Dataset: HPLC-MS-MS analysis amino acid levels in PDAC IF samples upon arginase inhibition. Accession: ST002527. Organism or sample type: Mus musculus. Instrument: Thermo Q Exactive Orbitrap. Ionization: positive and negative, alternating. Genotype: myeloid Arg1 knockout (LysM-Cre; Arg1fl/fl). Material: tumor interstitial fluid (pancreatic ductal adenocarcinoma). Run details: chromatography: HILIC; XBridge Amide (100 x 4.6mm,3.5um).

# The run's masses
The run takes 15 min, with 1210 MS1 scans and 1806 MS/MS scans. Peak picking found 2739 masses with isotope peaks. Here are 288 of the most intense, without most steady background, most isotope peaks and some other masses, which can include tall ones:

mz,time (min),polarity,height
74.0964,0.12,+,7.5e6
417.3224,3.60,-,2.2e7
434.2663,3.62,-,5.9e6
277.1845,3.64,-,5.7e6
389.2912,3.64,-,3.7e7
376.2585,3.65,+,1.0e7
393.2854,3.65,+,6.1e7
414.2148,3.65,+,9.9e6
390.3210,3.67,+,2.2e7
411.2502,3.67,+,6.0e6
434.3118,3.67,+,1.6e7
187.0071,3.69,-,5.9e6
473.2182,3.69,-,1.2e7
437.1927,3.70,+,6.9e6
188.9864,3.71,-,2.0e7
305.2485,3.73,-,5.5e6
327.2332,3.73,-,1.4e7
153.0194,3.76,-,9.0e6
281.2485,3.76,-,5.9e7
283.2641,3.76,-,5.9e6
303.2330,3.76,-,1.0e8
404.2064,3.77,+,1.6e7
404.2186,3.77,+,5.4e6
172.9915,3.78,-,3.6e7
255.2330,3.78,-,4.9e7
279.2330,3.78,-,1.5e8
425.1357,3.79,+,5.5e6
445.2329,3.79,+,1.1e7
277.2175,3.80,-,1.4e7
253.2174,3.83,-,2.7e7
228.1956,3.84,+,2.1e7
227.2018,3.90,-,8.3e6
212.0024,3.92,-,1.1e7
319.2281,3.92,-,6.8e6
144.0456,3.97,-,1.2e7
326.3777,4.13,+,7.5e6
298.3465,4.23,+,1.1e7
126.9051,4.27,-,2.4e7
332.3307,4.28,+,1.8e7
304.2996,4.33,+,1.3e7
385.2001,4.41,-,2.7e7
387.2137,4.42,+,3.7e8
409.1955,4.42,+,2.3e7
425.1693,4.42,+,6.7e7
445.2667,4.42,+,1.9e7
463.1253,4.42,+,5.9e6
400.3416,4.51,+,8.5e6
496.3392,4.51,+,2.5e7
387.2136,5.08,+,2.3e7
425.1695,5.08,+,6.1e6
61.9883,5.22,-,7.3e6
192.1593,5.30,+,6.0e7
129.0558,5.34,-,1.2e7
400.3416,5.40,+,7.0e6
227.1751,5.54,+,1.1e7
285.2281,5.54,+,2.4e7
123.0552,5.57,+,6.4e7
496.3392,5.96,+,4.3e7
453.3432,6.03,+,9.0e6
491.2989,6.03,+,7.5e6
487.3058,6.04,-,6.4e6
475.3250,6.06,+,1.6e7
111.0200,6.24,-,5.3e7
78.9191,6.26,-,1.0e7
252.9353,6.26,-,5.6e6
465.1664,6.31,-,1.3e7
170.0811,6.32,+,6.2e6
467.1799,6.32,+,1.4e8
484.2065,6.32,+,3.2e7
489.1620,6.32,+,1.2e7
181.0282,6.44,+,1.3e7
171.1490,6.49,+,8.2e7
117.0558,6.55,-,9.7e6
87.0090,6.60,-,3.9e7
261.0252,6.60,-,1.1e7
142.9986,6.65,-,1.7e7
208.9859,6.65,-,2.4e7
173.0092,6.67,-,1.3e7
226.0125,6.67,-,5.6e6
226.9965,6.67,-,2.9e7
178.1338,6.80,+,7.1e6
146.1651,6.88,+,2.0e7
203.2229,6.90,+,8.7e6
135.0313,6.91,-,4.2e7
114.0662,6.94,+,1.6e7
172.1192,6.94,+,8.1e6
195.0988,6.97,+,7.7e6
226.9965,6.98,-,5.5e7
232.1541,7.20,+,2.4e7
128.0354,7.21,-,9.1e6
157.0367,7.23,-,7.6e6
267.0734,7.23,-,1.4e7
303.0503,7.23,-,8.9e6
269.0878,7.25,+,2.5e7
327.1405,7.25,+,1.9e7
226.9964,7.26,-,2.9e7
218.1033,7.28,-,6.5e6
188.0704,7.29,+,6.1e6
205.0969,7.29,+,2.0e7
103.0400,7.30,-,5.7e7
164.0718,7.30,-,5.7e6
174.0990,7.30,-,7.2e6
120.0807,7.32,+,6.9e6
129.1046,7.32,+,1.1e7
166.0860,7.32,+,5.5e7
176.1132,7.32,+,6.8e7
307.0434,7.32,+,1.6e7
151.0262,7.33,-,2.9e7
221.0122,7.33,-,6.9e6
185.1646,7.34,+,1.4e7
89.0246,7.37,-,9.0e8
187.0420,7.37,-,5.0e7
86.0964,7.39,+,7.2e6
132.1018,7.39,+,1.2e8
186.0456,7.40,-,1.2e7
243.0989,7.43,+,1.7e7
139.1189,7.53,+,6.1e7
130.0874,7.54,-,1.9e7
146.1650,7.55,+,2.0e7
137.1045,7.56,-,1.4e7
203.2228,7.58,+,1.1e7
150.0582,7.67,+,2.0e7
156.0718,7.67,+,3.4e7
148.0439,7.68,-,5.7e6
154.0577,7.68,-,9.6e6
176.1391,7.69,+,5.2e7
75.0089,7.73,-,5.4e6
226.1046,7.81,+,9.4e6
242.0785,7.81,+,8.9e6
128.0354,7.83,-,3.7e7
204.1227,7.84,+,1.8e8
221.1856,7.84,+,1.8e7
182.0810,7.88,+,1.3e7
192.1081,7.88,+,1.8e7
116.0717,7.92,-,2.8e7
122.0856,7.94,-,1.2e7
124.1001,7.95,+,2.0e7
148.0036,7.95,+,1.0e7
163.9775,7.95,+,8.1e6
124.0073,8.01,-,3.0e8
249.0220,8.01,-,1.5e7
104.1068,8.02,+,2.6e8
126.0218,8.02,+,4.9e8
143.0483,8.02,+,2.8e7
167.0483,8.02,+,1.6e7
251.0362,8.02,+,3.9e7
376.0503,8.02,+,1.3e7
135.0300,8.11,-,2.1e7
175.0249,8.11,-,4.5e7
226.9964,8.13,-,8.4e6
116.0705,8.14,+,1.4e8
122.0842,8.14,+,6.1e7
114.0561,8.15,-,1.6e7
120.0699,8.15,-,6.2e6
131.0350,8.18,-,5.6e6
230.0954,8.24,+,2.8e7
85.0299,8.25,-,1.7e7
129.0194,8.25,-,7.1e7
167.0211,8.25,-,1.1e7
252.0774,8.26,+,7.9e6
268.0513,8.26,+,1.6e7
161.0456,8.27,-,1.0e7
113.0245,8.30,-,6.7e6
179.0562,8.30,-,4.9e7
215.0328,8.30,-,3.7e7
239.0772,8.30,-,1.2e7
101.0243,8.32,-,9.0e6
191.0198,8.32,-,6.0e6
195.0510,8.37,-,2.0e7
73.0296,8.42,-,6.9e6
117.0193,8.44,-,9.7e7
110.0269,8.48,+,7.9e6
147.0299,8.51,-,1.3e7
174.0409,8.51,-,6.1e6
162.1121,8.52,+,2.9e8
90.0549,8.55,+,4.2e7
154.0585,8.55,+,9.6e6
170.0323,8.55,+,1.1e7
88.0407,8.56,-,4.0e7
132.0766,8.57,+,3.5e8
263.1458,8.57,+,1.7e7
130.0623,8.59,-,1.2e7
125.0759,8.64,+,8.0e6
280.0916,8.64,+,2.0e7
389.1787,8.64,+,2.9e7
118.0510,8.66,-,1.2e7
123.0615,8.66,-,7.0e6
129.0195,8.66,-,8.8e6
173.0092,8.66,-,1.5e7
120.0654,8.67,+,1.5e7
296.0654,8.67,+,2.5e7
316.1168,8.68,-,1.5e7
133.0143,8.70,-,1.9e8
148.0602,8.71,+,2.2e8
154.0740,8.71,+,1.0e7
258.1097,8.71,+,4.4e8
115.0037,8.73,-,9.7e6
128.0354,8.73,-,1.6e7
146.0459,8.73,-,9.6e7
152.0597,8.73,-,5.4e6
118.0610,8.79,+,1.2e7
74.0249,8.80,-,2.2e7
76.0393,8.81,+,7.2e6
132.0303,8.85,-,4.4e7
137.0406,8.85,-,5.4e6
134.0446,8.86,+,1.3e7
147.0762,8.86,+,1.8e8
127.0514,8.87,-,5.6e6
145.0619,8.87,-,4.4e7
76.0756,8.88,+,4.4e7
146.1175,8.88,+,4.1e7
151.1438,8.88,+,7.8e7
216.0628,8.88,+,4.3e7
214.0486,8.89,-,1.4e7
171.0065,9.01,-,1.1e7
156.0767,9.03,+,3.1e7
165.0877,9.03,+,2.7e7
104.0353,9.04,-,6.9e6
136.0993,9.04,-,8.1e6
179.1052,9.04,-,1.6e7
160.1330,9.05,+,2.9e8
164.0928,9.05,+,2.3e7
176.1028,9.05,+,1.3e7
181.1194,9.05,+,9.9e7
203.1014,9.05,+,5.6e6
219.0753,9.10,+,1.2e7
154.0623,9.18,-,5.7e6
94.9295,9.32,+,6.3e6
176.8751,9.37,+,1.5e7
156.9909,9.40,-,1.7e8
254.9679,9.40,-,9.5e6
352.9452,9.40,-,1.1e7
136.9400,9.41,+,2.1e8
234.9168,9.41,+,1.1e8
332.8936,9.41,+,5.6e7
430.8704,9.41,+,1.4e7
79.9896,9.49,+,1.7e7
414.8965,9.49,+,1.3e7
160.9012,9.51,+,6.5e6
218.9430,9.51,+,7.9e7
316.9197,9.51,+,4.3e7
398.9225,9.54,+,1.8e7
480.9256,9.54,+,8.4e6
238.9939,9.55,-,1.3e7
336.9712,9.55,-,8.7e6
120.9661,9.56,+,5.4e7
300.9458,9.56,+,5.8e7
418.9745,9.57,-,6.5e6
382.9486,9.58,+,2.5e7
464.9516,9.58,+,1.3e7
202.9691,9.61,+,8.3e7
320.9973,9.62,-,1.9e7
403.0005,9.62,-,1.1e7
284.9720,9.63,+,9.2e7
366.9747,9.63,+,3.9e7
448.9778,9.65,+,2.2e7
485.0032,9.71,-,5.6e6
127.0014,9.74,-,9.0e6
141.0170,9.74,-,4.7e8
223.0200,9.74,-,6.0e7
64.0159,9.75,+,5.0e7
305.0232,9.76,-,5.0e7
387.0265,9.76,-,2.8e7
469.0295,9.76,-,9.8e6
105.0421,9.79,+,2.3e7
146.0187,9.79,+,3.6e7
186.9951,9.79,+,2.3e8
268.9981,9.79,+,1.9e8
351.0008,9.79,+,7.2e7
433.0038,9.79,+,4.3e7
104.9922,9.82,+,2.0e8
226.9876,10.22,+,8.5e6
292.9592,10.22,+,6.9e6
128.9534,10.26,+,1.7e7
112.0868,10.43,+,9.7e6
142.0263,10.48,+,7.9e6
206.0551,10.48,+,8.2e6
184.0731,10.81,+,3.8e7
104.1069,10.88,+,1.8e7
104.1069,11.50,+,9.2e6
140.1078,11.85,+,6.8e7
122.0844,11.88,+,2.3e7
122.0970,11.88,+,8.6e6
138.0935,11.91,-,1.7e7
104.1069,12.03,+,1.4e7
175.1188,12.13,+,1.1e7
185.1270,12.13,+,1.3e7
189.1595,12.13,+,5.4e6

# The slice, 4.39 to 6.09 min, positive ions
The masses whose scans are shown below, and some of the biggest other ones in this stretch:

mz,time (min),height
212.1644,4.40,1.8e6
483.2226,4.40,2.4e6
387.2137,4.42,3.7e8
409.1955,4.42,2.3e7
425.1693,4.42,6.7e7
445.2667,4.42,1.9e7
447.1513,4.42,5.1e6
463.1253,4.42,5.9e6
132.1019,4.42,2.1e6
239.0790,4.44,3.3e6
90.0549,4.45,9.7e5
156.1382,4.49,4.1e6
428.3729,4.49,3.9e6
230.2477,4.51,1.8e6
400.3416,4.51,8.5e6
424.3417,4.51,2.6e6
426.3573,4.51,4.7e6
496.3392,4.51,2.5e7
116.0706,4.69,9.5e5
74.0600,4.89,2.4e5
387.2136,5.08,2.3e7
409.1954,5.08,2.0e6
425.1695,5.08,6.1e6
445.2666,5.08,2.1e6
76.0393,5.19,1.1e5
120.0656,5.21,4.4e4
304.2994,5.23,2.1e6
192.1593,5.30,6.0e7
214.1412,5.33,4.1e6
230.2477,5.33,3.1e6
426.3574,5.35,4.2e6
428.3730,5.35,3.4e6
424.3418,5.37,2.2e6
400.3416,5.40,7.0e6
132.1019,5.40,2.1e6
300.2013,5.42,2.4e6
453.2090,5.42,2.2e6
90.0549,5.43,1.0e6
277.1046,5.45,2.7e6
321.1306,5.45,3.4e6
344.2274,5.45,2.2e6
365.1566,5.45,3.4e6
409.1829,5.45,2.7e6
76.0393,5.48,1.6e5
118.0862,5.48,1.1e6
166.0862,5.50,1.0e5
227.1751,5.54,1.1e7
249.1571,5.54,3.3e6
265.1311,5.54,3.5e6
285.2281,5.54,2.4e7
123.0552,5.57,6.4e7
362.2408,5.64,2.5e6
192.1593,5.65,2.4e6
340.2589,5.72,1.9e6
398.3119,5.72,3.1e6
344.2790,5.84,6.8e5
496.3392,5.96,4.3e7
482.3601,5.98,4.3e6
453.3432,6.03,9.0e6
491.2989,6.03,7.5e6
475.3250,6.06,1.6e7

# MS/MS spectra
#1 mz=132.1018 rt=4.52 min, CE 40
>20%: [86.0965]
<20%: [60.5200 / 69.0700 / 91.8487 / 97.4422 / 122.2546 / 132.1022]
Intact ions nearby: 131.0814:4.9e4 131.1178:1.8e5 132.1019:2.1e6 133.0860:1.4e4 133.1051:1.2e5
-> Tentatively Isoleucine, CCC(C)C(N)C(=O)O or a related isomer (C6H13NO2, [M+H]+). Likely class: Carboxylic acids and derivatives.
Chance of each structure for C6H13NO2 [M+H]+:
Isoleucine, CCC(C)C(N)C(=O)O 0.32
Leucine, CC(C)CC(N)C(=O)O 0.09
Norleucine, CCCCC(N)C(=O)O 0.03
something else 0.56
Annotated peaks:
69.0700 C5H9+
86.0965 C5H12N+
132.1022 C6H14NO2+ (precursor)

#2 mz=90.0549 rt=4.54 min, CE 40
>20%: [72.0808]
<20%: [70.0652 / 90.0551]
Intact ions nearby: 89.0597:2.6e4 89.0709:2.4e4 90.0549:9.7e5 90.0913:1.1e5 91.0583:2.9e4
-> Ion formula C3H8NO2+; adduct and structure open. Some main peaks are unassigned, so the spectrum may be mixed.

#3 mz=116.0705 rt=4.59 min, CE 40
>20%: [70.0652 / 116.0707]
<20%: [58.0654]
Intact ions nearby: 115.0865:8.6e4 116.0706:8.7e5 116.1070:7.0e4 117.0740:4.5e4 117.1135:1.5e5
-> Tentatively Proline, O=C(O)C1CCCN1 (C5H9NO2, [M+H]+). Likely class: Carboxylic acids and derivatives.
Chance of each structure for C5H9NO2 [M+H]+:
Proline, O=C(O)C1CCCN1 0.59
something else 0.41
Annotated peaks:
70.0652 C4H8N+
116.0707 C5H10NO2+ (precursor)

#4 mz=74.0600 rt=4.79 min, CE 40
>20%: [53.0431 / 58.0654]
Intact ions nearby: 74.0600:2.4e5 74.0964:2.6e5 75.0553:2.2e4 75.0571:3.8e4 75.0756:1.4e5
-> Ion formula C3H8NO+; adduct and structure open. This scan alone may not settle the call. The spectrum may be mixed.

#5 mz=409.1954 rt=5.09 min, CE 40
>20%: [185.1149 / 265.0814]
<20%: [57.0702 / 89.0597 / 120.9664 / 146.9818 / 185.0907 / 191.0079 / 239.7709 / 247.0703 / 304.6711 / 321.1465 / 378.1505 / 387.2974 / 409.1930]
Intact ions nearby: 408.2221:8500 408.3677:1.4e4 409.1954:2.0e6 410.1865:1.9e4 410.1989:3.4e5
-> Tentatively bis[2-(2-butoxyethoxy)ethyl] hydrogen phosphate, CCCCOCCOCCOP(=O)(O)OCCOCCOCCCC (C16H35O8P, [M+Na]+). Likely class: Organic phosphoric acids and derivatives.
Chance of each structure for C16H35O8P [M+Na]+:
bis[2-(2-butoxyethoxy)ethyl] hydrogen phosphate, CCCCOCCOCCOP(=O)(O)OCCOCCOCCCC 0.68
something else 0.32
Annotated peaks:
89.0597 C4H9O2+
146.9818 C2H5NaO4P+
185.1149 C8H18NaO3+
191.0079 C4H9NaO5P+
247.0703 C8H17NaO5P+
265.0814 C8H19NaO6P+
409.1930 C16H35NaO8P+ (precursor)

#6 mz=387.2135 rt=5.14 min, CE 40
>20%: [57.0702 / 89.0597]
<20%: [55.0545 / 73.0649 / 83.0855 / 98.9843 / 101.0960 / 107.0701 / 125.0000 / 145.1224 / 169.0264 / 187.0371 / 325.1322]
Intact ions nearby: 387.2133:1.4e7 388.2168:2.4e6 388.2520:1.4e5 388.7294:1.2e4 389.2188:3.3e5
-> Elutes with scan 5, and together they fit one molecule, C16H35O8P, as [M+Na]+ there and [M+H]+ here. Tentatively bis[2-(2-butoxyethoxy)ethyl] hydrogen phosphate, CCCCOCCOCCOP(=O)(O)OCCOCCOCCCC (C16H35O8P, [M+H]+). Likely class: Organic phosphoric acids and derivatives.
Chance of each structure for C16H35O8P [M+H]+:
bis[2-(2-butoxyethoxy)ethyl] hydrogen phosphate, CCCCOCCOCCOP(=O)(O)OCCOCCOCCCC 0.70
something else 0.30
Annotated peaks:
55.0545 C4H7+
57.0702 C4H9+
73.0649 C4H9O+
89.0597 C4H9O2+
98.9843 H4O4P+
101.0960 C6H13O+
145.1224 C8H17O2+

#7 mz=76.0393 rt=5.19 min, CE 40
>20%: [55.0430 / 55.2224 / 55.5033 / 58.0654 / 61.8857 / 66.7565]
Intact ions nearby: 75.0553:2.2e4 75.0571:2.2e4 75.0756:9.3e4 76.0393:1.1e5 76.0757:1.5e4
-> Ion formula probably C2H6NO2+. Some main peaks are unassigned, so the spectrum may be mixed.

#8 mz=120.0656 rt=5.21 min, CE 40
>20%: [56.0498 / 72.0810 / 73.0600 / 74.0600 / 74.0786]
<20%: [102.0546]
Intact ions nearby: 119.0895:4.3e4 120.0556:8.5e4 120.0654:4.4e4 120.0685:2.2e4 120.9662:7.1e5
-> Neutral losses: CH2O2 to 74.0600, CH2O2 + H2O to 56.0498. Low-mass fragments fit 102.0546 C4H8NO2+, 74.0600 C3H8NO+, 72.0810 C4H10N+, 56.0498 C3H6N+. The spectrum may be mixed.

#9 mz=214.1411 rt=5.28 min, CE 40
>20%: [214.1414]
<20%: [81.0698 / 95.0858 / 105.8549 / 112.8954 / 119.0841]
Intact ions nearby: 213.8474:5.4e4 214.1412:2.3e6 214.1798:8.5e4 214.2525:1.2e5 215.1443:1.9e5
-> Ion formula C9H21NNaO3+; adduct and structure open. Another ion of the same compound would help confirm this.

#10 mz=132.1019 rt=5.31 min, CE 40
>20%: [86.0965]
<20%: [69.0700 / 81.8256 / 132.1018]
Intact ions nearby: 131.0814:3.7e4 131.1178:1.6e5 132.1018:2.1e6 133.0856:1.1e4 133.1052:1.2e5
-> Tentatively Isoleucine, CCC(C)C(N)C(=O)O or a related isomer (C6H13NO2, [M+H]+). Likely class: Carboxylic acids and derivatives.
Chance of each structure for C6H13NO2 [M+H]+:
Isoleucine, CCC(C)C(N)C(=O)O 0.32
Leucine, CC(C)CC(N)C(=O)O 0.09
Norleucine, CCCCC(N)C(=O)O 0.03
something else 0.56
Annotated peaks:
69.0700 C5H9+
86.0965 C5H12N+
132.1018 C6H14NO2+ (precursor)

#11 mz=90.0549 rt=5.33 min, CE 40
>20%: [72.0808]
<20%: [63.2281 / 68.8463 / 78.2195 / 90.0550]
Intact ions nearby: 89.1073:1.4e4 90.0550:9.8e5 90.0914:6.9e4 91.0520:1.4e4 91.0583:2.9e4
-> Ion formula C3H8NO2+; adduct and structure open. This scan alone may not settle the call. Some main peaks are unassigned, so the spectrum may be mixed.

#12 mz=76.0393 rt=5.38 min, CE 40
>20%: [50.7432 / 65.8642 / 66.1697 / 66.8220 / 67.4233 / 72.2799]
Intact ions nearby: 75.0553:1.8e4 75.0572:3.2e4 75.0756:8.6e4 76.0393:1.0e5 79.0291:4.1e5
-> Ion formula probably C2H6NO2+. This scan alone may not settle the call. Some main peaks are unassigned, so the spectrum may be mixed.

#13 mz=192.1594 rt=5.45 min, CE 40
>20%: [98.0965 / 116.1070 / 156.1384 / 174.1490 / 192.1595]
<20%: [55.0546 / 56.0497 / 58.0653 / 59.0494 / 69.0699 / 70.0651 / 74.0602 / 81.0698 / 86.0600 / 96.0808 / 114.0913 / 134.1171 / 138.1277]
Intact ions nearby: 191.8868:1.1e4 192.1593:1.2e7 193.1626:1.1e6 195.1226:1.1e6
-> Triisopropanolamine, C9H21NO3, [M+H]+, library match (level 2). SMILES CC(O)CN(CC(C)O)CC(C)O.
Annotated peaks:
59.0494 C3H7O+
81.0698 C6H9+
96.0808 C6H10N+
98.0965 C6H12N+
114.0913 C6H12NO+
116.1070 C6H14NO+
138.1277 C9H16N+
156.1384 C9H18NO+
174.1490 C9H20NO2+
192.1595 C9H22NO3+ (precursor)

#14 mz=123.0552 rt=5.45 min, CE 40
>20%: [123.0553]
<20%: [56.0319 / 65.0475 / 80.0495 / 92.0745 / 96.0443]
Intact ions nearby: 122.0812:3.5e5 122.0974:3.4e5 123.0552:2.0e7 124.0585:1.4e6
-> Likely formula C6H6N2O ([M+H]+, ion C6H7N2O+).
Chance of each structure for C6H6N2O [M+H]+:
Nicotinamide, NC(=O)c1cccnc1 0.48
Isonicotinamide, NC(=O)c1ccncc1 0.32
something else 0.20
Annotated peaks:
80.0495 C5H6N+
96.0443 C5H6NO+
123.0553 C6H7N2O+ (precursor)

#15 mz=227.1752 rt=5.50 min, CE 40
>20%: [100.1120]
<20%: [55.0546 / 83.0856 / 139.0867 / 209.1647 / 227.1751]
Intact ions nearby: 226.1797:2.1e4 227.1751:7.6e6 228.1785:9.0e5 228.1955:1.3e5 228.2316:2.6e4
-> Tentatively 1,8-diazacyclotetradecane-2,7-dione, O=C1CCCCC(=O)NCCCCCCN1 (C12H22N2O2, [M+H]+).
Chance of each structure for C12H22N2O2 [M+H]+:
1,8-diazacyclotetradecane-2,7-dione, O=C1CCCCC(=O)NCCCCCCN1 0.64
something else 0.36
Annotated peaks:
55.0546 C4H7+
83.0856 C6H11+
100.1120 C6H14N+
209.1647 C12H21N2O+
227.1751 C12H23N2O2+ (precursor)

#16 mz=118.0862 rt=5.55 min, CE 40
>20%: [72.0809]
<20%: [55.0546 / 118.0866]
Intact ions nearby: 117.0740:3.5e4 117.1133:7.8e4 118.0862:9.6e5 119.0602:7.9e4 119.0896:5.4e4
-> Ion formula C5H12NO2+; adduct and structure open. Likely class: Carboxylic acids and derivatives.
Annotated peaks:
55.0546 C4H7+
72.0809 C4H10N+
118.0866 C5H12NO2+ (precursor)

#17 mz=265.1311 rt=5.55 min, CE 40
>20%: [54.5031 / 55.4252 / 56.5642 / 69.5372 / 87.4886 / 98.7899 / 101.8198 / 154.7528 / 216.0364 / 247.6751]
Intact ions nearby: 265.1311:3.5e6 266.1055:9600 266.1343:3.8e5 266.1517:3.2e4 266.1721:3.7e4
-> Elutes with scan 15, and the two masses fit one molecule, C12H22N2O2, as [M+H]+ there and [M+K]+ here. So this ion is probably C12H22KN2O2+.

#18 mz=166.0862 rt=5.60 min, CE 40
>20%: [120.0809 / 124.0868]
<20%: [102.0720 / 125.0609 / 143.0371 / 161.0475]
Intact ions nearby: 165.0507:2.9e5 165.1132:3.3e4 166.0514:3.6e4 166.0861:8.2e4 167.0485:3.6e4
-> Tentatively Phenylalanine, NC(Cc1ccccc1)C(=O)O (C9H11NO2, [M+H]+).
Chance of each structure for C9H11NO2 [M+H]+:
Phenylalanine, NC(Cc1ccccc1)C(=O)O 0.69
something else 0.31
Annotated peaks:
120.0809 C8H10N+

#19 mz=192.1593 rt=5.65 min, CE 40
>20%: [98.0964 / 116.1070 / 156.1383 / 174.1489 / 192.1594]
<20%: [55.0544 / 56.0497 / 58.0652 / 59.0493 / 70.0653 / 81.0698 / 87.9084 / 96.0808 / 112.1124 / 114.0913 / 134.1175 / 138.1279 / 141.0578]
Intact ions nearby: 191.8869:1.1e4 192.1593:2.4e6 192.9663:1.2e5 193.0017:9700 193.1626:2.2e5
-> C9H21NO3, seen as [M+H]+. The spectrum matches Triisopropanolamine, CC(O)CN(CC(C)O)CC(C)O (MSI level 2).
Annotated peaks:
59.0493 C3H7O+
81.0698 C6H9+
96.0808 C6H10N+
98.0964 C6H12N+
114.0913 C6H12NO+
116.1070 C6H14NO+
138.1279 C9H16N+
156.1383 C9H18NO+
174.1489 C9H20NO2+
192.1594 C9H22NO3+ (precursor)

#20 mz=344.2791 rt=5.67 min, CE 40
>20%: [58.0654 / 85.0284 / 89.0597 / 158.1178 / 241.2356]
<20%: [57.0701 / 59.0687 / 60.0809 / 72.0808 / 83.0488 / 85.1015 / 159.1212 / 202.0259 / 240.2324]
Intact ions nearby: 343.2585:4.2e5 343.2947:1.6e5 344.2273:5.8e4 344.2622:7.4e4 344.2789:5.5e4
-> Ion formula C19H38NO4+; adduct and structure open. Likely class: Fatty Acyls.
Annotated peaks:
57.0701 C4H9+
58.0654 C3H8N+
60.0809 C3H10N+
72.0808 C4H10N+
83.0488 C5H7O+
85.0284 C4H5O2+
158.1178 C8H16NO2+
240.2324 C15H30NO+

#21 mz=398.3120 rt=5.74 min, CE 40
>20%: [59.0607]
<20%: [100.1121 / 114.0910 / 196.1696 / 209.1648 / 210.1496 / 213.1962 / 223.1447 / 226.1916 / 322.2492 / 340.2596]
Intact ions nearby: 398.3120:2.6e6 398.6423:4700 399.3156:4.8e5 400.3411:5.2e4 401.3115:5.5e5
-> Ranked ion formulas (unconfirmed): C20H40N5O3+ 0.81. If right, neutral C20H39N5O3, [M+H]+. Under C20H40N5O3+: assigned product ions: 340.2596 C18H34N3O3+, 322.2492 C18H32N3O2+, 213.1962 C12H25N2O+, 196.1696 C12H22NO+, 100.1121 C6H14N+, 59.0607 C2H7N2+.

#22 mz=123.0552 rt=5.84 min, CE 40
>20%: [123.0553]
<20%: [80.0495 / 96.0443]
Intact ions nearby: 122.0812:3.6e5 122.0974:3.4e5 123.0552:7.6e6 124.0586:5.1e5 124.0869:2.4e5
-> Best structure, with high confidence: Nicotinamide, NC(=O)c1cccnc1 (C6H6N2O, [M+H]+).
Chance of each structure for C6H6N2O [M+H]+:
Nicotinamide, NC(=O)c1cccnc1 0.91
something else 0.09
Annotated peaks:
80.0495 C5H6N+
96.0443 C5H6NO+
123.0553 C6H7N2O+ (precursor)

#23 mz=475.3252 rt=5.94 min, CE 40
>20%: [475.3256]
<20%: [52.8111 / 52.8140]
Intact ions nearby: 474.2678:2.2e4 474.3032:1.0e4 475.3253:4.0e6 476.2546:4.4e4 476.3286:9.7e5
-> Ion formula C24H44N4NaO4+; adduct and structure open. Another ion of the same compound would help confirm this.

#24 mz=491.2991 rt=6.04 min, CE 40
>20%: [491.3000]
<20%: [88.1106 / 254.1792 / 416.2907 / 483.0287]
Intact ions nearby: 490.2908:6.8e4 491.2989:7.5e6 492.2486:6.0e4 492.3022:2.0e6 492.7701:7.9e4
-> Elutes with scan 23, and together they fit one molecule, C24H44N4O4, as [M+Na]+ there and [M+K]+ here. So this ion is probably C24H44KN4O4+.

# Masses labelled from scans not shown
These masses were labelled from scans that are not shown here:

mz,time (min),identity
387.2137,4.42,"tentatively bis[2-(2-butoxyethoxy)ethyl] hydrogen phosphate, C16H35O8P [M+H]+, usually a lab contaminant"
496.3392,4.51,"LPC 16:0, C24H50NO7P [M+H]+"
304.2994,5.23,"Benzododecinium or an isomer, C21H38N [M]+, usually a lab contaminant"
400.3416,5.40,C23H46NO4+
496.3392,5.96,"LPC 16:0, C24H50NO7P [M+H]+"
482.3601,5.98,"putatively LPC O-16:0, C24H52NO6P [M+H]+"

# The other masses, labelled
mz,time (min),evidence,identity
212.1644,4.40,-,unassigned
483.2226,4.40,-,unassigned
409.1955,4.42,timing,"probably [M+Na]+ of the molecule that gives 387.2137 (C16H35O8P), usually a lab contaminant"
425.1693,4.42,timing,"probably [M+K]+ of the molecule that gives 387.2137 (C16H35O8P), usually a lab contaminant"
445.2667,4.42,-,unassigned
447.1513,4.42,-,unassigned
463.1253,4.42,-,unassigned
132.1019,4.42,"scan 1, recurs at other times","tentatively Isoleucine or an isomer, C6H13NO2 [M+H]+ (perhaps background, or a peak's tail)"
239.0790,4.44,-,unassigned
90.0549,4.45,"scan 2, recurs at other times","probably C3H8NO2+ (the spectrum may be mixed) (perhaps background, or a peak's tail)"
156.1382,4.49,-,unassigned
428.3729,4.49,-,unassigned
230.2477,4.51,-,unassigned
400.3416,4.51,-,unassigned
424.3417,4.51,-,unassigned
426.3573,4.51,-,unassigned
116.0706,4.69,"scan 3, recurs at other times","tentatively Proline, C5H9NO2 [M+H]+ (perhaps background, or a peak's tail)"
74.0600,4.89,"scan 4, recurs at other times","probably C3H8NO+ (the spectrum may be mixed) (perhaps background, or a peak's tail)"
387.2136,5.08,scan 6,"tentatively bis[2-(2-butoxyethoxy)ethyl] hydrogen phosphate, C16H35O8P [M+H]+, usually a lab contaminant"
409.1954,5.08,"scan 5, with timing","probably [M+Na]+ of the molecule that gives 387.2136 (C16H35O8P), usually a lab contaminant"
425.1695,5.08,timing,"probably [M+K]+ of the molecule that gives 387.2136 (C16H35O8P), usually a lab contaminant"
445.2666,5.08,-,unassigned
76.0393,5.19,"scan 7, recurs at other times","tentatively C2H6NO2+ (the spectrum may be mixed) (perhaps background, or a peak's tail)"
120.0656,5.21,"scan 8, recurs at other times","unassigned (perhaps background, or a peak's tail)"
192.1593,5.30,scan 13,"putatively Triisopropanolamine, C9H21NO3 [M+H]+, usually a lab contaminant"
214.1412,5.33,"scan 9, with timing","probably [M+Na]+ of the molecule that gives 192.1593 (putatively Triisopropanolamine), usually a lab contaminant"
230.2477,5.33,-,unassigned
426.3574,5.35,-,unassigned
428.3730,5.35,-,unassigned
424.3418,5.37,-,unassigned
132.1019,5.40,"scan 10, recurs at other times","tentatively Isoleucine or an isomer, C6H13NO2 [M+H]+ (perhaps background, or a peak's tail)"
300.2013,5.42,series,"likely a PEG-type polymer or detergent, one of a series with steps of C2H4O"
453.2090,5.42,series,"likely a PEG-type polymer or detergent, one of a series with steps of C2H4O"
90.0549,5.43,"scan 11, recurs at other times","probably C3H8NO2+ (the spectrum may be mixed) (perhaps background, or a peak's tail)"
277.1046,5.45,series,"likely a PEG-type polymer or detergent, one of a series with steps of C2H4O"
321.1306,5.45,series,"likely a PEG-type polymer or detergent, one of a series with steps of C2H4O"
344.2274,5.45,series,"likely a PEG-type polymer or detergent, one of a series with steps of C2H4O"
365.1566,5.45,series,"likely a PEG-type polymer or detergent, one of a series with steps of C2H4O"
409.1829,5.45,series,"likely a PEG-type polymer or detergent, one of a series with steps of C2H4O"
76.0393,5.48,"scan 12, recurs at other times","tentatively C2H6NO2+ (the spectrum may be mixed) (perhaps background, or a peak's tail)"
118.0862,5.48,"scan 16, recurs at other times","C5H12NO2+ (perhaps background, or a peak's tail)"
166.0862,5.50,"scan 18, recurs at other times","tentatively Phenylalanine, C9H11NO2 [M+H]+ (perhaps background, or a peak's tail)"
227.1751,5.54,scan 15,"tentatively 1,8-diazacyclotetradecane-2,7-dione, C12H22N2O2 [M+H]+, usually a lab contaminant"
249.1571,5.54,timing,"probably [M+Na]+ of the molecule that gives 227.1751 (tentatively 1,8-diazacyclotetradecane-2,7-dione), usually a lab contaminant"
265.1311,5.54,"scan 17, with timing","probably [M+K]+ of the molecule that gives 227.1751 (tentatively 1,8-diazacyclotetradecane-2,7-dione), usually a lab contaminant"
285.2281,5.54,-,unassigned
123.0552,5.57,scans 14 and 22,"Nicotinamide, C6H6N2O [M+H]+"
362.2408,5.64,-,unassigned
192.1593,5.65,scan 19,"putatively Triisopropanolamine, C9H21NO3 [M+H]+, usually a lab contaminant"
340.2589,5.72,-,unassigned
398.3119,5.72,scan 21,unassigned
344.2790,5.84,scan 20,C19H38NO4+
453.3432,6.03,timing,probably [M+H]+ of the molecule that gives 475.3250 (C24H44N4O4)
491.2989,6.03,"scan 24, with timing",probably [M+K]+ of the molecule that gives 475.3250 (C24H44N4O4)
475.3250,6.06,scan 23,"probably C24H44N4NaO4+, which with 453.3432 and 491.2989 fits [M+Na]+ of C24H44N4O4"

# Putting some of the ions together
- At 4.42 min, 3 masses probably come from one molecule, tentatively bis[2-(2-butoxyethoxy)ethyl] hydrogen phosphate (C16H35O8P), usually a lab contaminant: 387.2137 [M+H]+, 409.1955 [M+Na]+ and 425.1693 [M+K]+.
- At 5.08 min, 3 masses probably come from one molecule, tentatively bis[2-(2-butoxyethoxy)ethyl] hydrogen phosphate (C16H35O8P), usually a lab contaminant: 387.2136 [M+H]+, 409.1954 [M+Na]+ and 425.1695 [M+K]+.
- At 5.30 min, 2 masses probably come from one molecule, putatively Triisopropanolamine (C9H21NO3), usually a lab contaminant: 192.1593 [M+H]+ and 214.1412 [M+Na]+.
- At 5.54 min, 3 masses probably come from one molecule, tentatively 1,8-diazacyclotetradecane-2,7-dione (C12H22N2O2), usually a lab contaminant: 227.1751 [M+H]+, 249.1571 [M+Na]+ and 265.1311 [M+K]+.
- At 6.06 min, 3 masses probably come from one molecule, C24H44N4O4: 475.3250 [M+Na]+, 453.3432 [M+H]+ and 491.2989 [M+K]+.